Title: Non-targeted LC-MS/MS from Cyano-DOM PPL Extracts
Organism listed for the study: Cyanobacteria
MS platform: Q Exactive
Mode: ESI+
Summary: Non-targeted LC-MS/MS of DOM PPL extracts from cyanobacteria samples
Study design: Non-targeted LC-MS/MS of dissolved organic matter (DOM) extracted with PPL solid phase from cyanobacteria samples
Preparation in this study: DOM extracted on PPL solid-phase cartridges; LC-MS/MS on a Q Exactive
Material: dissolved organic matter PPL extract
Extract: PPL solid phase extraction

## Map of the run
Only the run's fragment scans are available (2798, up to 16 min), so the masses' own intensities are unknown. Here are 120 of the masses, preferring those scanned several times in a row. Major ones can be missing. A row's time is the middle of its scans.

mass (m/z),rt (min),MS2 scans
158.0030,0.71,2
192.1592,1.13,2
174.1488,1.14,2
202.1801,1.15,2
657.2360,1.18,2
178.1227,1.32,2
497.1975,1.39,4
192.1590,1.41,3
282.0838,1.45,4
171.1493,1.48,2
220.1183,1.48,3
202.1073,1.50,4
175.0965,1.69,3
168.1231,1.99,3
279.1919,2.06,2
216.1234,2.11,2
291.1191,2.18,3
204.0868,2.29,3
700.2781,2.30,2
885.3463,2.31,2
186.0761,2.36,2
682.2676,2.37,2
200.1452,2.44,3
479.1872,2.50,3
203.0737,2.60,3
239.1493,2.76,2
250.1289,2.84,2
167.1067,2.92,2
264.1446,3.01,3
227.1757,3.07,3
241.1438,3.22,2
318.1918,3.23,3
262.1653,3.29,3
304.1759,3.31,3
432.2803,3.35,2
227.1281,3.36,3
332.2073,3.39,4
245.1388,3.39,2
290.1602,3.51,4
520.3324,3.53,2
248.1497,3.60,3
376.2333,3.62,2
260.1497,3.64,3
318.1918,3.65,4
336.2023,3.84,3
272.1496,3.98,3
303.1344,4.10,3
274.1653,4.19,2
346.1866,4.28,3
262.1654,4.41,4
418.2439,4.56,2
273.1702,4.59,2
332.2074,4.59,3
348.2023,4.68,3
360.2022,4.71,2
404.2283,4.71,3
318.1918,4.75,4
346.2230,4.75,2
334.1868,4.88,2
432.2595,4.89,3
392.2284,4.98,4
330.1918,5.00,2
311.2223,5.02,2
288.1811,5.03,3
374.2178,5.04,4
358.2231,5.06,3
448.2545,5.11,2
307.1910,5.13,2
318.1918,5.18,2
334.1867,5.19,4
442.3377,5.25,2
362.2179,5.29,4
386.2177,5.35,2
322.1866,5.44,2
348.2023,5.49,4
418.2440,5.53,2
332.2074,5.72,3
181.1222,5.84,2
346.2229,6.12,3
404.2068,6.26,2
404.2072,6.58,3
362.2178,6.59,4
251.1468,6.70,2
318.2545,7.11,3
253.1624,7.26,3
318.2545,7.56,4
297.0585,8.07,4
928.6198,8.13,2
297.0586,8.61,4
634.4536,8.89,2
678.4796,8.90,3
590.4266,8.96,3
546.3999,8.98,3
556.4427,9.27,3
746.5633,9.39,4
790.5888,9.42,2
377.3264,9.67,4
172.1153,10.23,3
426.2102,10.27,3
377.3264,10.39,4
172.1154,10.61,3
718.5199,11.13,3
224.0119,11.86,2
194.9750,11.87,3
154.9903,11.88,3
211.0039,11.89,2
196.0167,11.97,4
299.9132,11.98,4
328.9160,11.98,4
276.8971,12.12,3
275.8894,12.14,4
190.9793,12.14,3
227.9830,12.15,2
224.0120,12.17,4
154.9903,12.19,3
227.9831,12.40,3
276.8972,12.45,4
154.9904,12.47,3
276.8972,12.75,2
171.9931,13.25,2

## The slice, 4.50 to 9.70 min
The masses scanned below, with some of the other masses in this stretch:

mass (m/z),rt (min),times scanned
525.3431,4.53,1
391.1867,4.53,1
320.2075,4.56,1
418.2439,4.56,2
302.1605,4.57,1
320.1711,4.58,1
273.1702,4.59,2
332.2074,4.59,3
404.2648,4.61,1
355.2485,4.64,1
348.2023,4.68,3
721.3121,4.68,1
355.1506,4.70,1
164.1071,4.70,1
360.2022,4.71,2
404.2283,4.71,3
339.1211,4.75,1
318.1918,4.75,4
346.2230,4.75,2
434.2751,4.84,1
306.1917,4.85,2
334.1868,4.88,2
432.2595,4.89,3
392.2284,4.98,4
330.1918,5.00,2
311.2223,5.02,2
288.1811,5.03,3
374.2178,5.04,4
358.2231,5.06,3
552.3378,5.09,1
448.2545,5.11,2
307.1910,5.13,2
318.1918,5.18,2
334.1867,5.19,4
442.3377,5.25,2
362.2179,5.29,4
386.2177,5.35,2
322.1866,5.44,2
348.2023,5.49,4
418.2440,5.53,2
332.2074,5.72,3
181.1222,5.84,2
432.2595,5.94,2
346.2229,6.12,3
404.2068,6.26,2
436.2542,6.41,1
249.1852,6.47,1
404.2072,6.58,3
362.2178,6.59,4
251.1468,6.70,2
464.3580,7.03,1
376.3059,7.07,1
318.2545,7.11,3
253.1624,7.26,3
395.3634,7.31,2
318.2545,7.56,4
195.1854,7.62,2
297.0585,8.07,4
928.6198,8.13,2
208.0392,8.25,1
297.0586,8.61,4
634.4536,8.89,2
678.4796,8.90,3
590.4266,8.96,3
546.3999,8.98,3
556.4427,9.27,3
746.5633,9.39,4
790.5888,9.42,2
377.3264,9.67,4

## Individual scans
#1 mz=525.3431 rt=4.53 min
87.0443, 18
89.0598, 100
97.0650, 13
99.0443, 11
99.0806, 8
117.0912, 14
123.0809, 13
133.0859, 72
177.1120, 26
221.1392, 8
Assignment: Candidate ion formulas, none certain: C29H49O8+, score 0.75. If C29H49O8+: fragments: 123.0809 C8H11O+, 117.0912 C6H13O2+, 99.0806 C6H11O+, 99.0443 C5H7O2+, 97.0650 C6H9O+, 87.0443 C4H7O2+. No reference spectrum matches.

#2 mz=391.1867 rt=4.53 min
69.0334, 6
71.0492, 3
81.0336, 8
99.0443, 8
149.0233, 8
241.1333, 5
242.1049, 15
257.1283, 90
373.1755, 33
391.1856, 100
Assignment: Ion C20H27N2O6+, likely [M+H]+ of C20H26N2O6; structure open. (p = 0.77).
Peak assignments:
  391.1856 = precursor
  373.1755 = C20H25N2O5+ (H2O lost)
  257.1283 = C15H17N2O2+
  242.1049 = C14H14N2O2+•
  241.1333 = C15H17N2O+
  149.0233 = C8H5O3+
  99.0443 = C5H7O2+
  81.0336 = C5H5O+
  69.0334 = C4H5O+

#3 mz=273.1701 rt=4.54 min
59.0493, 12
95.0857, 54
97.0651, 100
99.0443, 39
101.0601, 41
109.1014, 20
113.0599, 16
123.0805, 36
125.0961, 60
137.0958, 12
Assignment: Ion C14H25O5+, likely [M+H]+ of C14H24O5; structure open. This scan alone may not settle the call. (p = 0.81).
Peak assignments:
  137.0958 = C9H13O+
  125.0961 = C8H13O+
  123.0805 = C8H11O+
  113.0599 = C6H9O2+
  109.1014 = C8H13+
  101.0601 = C5H9O2+
  99.0443 = C5H7O2+
  97.0651 = C6H9O+
  95.0857 = C7H11+
  59.0493 = C3H7O+

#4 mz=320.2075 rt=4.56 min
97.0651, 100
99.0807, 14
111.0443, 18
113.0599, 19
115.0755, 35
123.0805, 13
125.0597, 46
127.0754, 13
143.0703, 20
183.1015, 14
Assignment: Ion C15H30NO6+, likely [M+NH4]+ of C15H26O6; structure open. (p = 0.80).
Peak assignments:
  143.0703 = C7H11O3+
  127.0754 = C7H11O2+
  125.0597 = C7H9O2+
  123.0805 = C8H11O+
  115.0755 = C6H11O2+
  113.0599 = C6H9O2+
  111.0443 = C6H7O2+
  99.0807 = C6H11O+
  97.0651 = C6H9O+

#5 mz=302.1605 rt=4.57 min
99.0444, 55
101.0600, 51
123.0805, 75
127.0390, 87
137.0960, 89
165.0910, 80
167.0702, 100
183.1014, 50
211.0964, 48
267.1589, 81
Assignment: Ion C14H24NO6+, likely [M+NH4]+ of C14H20O6; structure open. This scan alone may not settle the call. (p = 0.82).
Peak assignments:
  211.0964 = C11H15O4+ (C3H9NO2 lost)
  183.1014 = C10H15O3+
  167.0702 = C9H11O3+
  165.0910 = C10H13O2+
  137.0960 = C9H13O+
  127.0390 = C6H7O3+
  123.0805 = C8H11O+
  101.0600 = C5H9O2+
  99.0444 = C5H7O2+

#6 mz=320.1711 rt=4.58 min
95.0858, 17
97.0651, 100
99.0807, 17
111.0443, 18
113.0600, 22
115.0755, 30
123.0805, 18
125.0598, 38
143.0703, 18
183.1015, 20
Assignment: Ion C14H26NO7+, likely [M+NH4]+ of C14H22O7; structure open. (p = 0.90).
Peak assignments:
  183.1015 = C10H15O3+
  143.0703 = C7H11O3+
  125.0598 = C7H9O2+
  123.0805 = C8H11O+
  115.0755 = C6H11O2+
  113.0600 = C6H9O2+
  111.0443 = C6H7O2+
  99.0807 = C6H11O+
  97.0651 = C6H9O+
  95.0858 = C7H11+

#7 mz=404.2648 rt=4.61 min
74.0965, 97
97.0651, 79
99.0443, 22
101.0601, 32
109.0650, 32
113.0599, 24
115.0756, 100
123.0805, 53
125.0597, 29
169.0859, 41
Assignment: Ion formula probably C20H38NO7+. (p = 0.83).
Peak assignments:
  169.0859 = C9H13O3+
  125.0597 = C7H9O2+
  123.0805 = C8H11O+
  115.0756 = C6H11O2+
  113.0599 = C6H9O2+
  109.0650 = C7H9O+
  101.0601 = C5H9O2+
  99.0443 = C5H7O2+
  97.0651 = C6H9O+

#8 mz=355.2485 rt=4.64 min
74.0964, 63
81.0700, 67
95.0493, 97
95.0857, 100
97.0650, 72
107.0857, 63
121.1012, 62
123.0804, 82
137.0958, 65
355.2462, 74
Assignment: Ion C20H35O5+, likely [M+H]+ of C20H34O5; structure open. (p = 0.85).
Peak assignments:
  355.2462 = precursor
  137.0958 = C9H13O+
  123.0804 = C8H11O+
  121.1012 = C9H13+
  107.0857 = C8H11+
  97.0650 = C6H9O+
  95.0857 = C7H11+
  95.0493 = C6H7O+
  81.0700 = C6H9+

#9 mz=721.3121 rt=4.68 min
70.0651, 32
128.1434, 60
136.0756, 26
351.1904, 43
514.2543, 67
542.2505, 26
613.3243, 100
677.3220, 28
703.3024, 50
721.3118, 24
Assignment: Ion formula probably C34H49N4O11S+. (p = 0.79).
Peak assignments:
  721.3118 = precursor
  703.3024 = C34H47N4O10S+ (H2O lost)
  677.3220 = C33H49N4O9S+ (CO2 lost)
  136.0756 = C8H10NO+
  128.1434 = C8H18N+
  70.0651 = C4H8N+

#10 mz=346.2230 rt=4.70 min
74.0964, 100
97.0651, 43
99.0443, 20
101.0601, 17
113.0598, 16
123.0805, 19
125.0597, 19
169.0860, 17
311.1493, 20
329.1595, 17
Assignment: Ion formula probably C17H32NO6+. This scan alone may not settle the call. (p = 0.78).
Peak assignments:
  169.0860 = C9H13O3+
  125.0597 = C7H9O2+
  123.0805 = C8H11O+
  113.0598 = C6H9O2+
  101.0601 = C5H9O2+
  99.0443 = C5H7O2+
  97.0651 = C6H9O+

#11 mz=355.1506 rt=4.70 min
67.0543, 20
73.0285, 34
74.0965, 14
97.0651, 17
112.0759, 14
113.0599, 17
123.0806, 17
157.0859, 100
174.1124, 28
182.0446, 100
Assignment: Ion formula probably C16H23N2O7+. Another ion of the same compound would help confirm this. (p = 0.53).
Peak assignments:
  182.0446 = C8H8NO4+
  174.1124 = C8H16NO3+
  157.0859 = C8H13O3+
  123.0806 = C8H11O+
  113.0599 = C6H9O2+
  112.0759 = C6H10NO+
  97.0651 = C6H9O+
  74.0965 = C4H12N+
  73.0285 = C3H5O2+
  67.0543 = C5H7+

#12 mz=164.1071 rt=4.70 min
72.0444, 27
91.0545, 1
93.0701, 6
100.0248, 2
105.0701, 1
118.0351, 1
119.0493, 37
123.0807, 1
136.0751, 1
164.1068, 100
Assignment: Ion C10H14NO+, likely [M+H]+ of C10H13NO; structure open. (p = 0.98).
Peak assignments:
  164.1068 = precursor
  119.0493 = C8H7O+ (C2H7N lost)
  93.0701 = C7H9+ (C3H5NO lost)
  72.0444 = C3H6NO+ (C7H8 lost)
Candidates for C10H13NO [M+H]+, with the chance of each:
  N,N,4-trimethylbenzamide, Cc1ccc(C(=O)N(C)C)cc1: 0.09
  n,n,3-trimethylbenzamide, Cc1cccc(C(=O)N(C)C)c1: 0.08
  N,N-dimethylcyclohepta-2,4,6-triene-1-carboxamide, CN(C)C(=O)C1C=CC=CC=C1: 0.04
  something else: 0.79

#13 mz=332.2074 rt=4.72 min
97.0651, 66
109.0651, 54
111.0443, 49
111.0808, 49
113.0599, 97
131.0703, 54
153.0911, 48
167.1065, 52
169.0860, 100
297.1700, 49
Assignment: Ion formula probably C16H30NO6+. (p = 0.79).
Peak assignments:
  297.1700 = C16H25O5+ (H2O + NH3 lost)
  169.0860 = C9H13O3+
  167.1065 = C10H15O2+
  153.0911 = C9H13O2+
  131.0703 = C6H11O3+
  113.0599 = C6H9O2+
  111.0808 = C7H11O+
  111.0443 = C6H7O2+
  109.0651 = C7H9O+
  97.0651 = C6H9O+

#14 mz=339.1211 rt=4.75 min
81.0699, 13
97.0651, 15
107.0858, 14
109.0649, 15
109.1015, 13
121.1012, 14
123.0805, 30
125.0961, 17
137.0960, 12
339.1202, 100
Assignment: Ion C15H24KO6+, likely [M+K]+ of C15H24O6; structure open. (p = 0.78).
Peak assignments:
  339.1202 = precursor
  137.0960 = C9H13O+
  125.0961 = C8H13O+
  123.0805 = C8H11O+
  121.1012 = C9H13+
  109.1015 = C8H13+
  109.0649 = C7H9O+
  107.0858 = C8H11+
  97.0651 = C6H9O+
  81.0699 = C6H9+

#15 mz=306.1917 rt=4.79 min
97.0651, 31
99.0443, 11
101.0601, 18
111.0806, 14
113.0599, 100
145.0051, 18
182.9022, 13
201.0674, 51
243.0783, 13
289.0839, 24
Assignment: Ion C14H28NO6+, likely [M+NH4]+ of C14H24O6; structure open. (p = 0.80).
Peak assignments:
  113.0599 = C6H9O2+
  111.0806 = C7H11O+
  101.0601 = C5H9O2+
  99.0443 = C5H7O2+
  97.0651 = C6H9O+

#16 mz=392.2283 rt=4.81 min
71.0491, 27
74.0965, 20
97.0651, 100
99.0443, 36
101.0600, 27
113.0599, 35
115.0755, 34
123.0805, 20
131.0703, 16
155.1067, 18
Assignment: Ion formula probably C18H34NO8+. (p = 0.64).
Peak assignments:
  155.1067 = C9H15O2+
  131.0703 = C6H11O3+
  123.0805 = C8H11O+
  115.0755 = C6H11O2+
  113.0599 = C6H9O2+
  101.0600 = C5H9O2+
  99.0443 = C5H7O2+
  97.0651 = C6H9O+
  71.0491 = C4H7O+

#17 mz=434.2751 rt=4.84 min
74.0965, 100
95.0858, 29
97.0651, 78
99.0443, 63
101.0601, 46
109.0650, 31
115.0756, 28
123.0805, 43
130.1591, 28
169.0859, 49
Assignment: Ion formula probably C21H40NO8+. (p = 0.89).
Peak assignments:
  169.0859 = C9H13O3+
  123.0805 = C8H11O+
  115.0756 = C6H11O2+
  109.0650 = C7H9O+
  101.0601 = C5H9O2+
  99.0443 = C5H7O2+
  97.0651 = C6H9O+
  95.0858 = C7H11+

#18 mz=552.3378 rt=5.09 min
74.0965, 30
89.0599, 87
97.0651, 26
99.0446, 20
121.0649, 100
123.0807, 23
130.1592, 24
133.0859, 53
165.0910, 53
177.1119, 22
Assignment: Ion formula C26H50NO11+; adduct and structure open. (p = 1.00).
Peak assignments:
  177.1119 = C8H17O4+
  165.0910 = C10H13O2+
  133.0859 = C6H13O3+
  123.0807 = C8H11O+
  121.0649 = C8H9O+
  99.0446 = C5H7O2+
  97.0651 = C6H9O+
  89.0599 = C4H9O2+

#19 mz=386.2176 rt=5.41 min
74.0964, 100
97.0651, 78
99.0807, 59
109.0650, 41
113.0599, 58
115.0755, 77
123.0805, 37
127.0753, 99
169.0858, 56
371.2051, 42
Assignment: Ion formula probably C19H32NO7+. (p = 0.81).
Peak assignments:
  169.0858 = C9H13O3+
  127.0753 = C7H11O2+
  123.0805 = C8H11O+
  115.0755 = C6H11O2+
  113.0599 = C6H9O2+
  109.0650 = C7H9O+
  99.0807 = C6H11O+
  97.0651 = C6H9O+
  74.0964 = C4H12N+

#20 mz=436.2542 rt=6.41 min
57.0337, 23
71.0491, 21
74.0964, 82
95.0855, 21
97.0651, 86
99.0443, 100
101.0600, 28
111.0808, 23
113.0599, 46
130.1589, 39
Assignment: Ion formula C20H38NO9+; adduct and structure open. (p = 0.96).
Peak assignments:
  113.0599 = C6H9O2+
  111.0808 = C7H11O+
  101.0600 = C5H9O2+
  99.0443 = C5H7O2+
  97.0651 = C6H9O+
  95.0855 = C7H11+
  71.0491 = C4H7O+
  57.0337 = C3H5O+

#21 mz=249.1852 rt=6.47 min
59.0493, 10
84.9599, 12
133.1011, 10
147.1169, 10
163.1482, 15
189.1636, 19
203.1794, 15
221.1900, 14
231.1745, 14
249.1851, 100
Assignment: Ion formula C16H25O2+; adduct and structure open. (p = 1.00).
Peak assignments:
  249.1851 = precursor
  231.1745 = C16H23O+ (H2O lost)
  221.1900 = C15H25O+ (CO lost)
  203.1794 = C15H23+ (CH2O2 lost)
  189.1636 = C14H21+ (C2H4O2 lost)
  163.1482 = C12H19+ (C4H6O2 lost)
  147.1169 = C11H15+
  133.1011 = C10H13+
  59.0493 = C3H7O+

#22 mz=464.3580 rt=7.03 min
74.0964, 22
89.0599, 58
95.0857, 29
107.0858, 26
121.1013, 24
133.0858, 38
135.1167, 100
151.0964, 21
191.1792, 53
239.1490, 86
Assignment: Ion formula C24H50NO7+; adduct and structure open. (p = 0.90).
Peak assignments:
  239.1490 = C10H23O6+
  191.1792 = C14H23+
  151.0964 = C6H15O4+
  135.1167 = C10H15+
  121.1013 = C9H13+
  107.0858 = C8H11+
  95.0857 = C7H11+

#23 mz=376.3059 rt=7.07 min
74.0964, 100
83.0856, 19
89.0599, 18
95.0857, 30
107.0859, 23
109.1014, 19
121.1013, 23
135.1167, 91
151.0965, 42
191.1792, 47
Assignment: Ion formula C20H42NO5+; adduct and structure open. (p = 0.93).
Peak assignments:
  191.1792 = C14H23+
  151.0965 = C6H15O4+
  135.1167 = C10H15+
  121.1013 = C9H13+
  109.1014 = C8H13+
  107.0859 = C8H11+
  95.0857 = C7H11+
  83.0856 = C6H11+

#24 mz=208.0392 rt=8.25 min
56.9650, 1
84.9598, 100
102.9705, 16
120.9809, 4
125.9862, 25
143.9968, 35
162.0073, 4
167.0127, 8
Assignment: Reads as calcium adduct ion (CaC7H10N3O2+). (p = 0.80)

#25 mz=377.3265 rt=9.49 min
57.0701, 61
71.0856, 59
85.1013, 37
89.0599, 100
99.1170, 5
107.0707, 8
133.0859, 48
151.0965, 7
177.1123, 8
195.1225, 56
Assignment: [M+H]+ of C21H44O5; a weak lead is 2-[2-[2-(2-tridecoxyethoxy)ethoxy]ethoxy]ethanol, CCCCCCCCCCCCCOCCOCCOCCOCCO or something close to it. (p = 0.58). Class: Organooxygen compounds.
Peak assignments:
  195.1225 = C8H19O5+
  151.0965 = C6H15O4+
  107.0707 = C4H11O3+
  99.1170 = C7H15+
  85.1013 = C6H13+
  71.0856 = C5H11+
  57.0701 = C4H9+

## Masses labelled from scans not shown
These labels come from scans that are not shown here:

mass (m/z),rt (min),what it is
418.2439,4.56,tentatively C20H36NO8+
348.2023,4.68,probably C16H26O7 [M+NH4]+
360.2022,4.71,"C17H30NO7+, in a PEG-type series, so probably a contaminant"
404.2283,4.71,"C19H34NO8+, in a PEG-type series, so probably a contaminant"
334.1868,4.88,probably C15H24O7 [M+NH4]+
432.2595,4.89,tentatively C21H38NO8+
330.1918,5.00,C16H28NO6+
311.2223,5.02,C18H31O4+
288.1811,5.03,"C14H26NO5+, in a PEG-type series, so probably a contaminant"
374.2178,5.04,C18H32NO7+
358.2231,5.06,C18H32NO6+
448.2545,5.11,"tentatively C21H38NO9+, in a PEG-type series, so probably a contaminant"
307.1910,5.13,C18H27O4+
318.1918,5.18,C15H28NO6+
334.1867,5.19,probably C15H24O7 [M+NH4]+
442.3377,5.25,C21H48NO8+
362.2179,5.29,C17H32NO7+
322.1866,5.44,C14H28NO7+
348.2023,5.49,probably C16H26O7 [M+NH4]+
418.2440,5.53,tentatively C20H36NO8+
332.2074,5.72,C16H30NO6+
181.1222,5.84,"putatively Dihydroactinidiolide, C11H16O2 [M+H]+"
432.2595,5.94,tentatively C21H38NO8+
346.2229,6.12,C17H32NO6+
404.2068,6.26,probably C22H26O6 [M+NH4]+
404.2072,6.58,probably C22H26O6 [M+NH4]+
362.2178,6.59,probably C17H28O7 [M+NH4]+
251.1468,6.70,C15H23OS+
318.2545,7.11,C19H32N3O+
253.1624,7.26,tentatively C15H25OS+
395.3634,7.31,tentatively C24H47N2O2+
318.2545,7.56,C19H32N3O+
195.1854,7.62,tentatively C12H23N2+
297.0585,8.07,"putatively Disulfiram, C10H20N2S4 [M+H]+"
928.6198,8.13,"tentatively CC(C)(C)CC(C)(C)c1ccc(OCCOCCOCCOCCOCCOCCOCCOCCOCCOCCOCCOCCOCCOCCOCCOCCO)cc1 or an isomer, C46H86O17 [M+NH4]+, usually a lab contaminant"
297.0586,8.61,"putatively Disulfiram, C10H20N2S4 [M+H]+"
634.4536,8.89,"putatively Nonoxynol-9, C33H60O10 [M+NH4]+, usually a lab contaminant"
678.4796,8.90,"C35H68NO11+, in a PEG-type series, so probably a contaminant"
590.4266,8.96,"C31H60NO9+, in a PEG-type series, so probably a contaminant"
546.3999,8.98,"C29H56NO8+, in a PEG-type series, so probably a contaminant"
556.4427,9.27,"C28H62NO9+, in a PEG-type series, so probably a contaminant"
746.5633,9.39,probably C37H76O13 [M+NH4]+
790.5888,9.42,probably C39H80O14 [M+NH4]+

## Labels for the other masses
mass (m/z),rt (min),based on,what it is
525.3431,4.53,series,"probably an ethoxylated polymer, one of a series with steps of C2H4O"
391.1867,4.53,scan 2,probably C20H26N2O6 [M+H]+
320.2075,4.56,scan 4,probably C15H26O6 [M+NH4]+
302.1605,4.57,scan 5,probably C14H20O6 [M+NH4]+
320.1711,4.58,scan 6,probably C14H22O7 [M+NH4]+
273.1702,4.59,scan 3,probably C14H24O5 [M+H]+
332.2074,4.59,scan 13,"tentatively C16H30NO6+, in a PEG-type series, so probably a contaminant"
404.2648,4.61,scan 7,tentatively C20H38NO7+
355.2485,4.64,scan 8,probably C20H34O5 [M+H]+
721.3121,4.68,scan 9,tentatively C34H49N4O11S+
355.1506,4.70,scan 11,tentatively C16H23N2O7+
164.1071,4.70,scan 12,probably C10H13NO [M+H]+
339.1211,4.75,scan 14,probably C15H24O6 [M+K]+
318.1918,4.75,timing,probably [M+NH4]+ of the molecule that gives 339.1211 (C15H24O6)
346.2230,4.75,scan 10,"tentatively C17H32NO6+, in a PEG-type series, so probably a contaminant"
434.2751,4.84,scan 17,"tentatively C21H40NO8+, in a PEG-type series, so probably a contaminant"
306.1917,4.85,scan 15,probably C14H24O6 [M+NH4]+
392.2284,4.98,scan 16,tentatively C18H34NO8+
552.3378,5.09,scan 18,"C26H50NO11+, in a PEG-type series, so probably a contaminant"
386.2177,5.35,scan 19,tentatively C19H32NO7+
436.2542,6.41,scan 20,C20H38NO9+
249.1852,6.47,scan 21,C16H25O2+
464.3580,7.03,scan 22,C24H50NO7+
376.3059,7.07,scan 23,C20H42NO5+
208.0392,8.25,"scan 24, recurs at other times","probably a calcium adduct ion (perhaps background, or a peak's tail)"
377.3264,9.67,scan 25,"tentatively 2-[2-[2-(2-tridecoxyethoxy)ethoxy]ethoxy]ethanol or an isomer, C21H44O5 [M+H]+, usually a lab contaminant"

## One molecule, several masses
- At 4.75 min, 2 masses probably come from one molecule, C15H24O6: 339.1211 [M+K]+ and 318.1918 [M+NH4]+.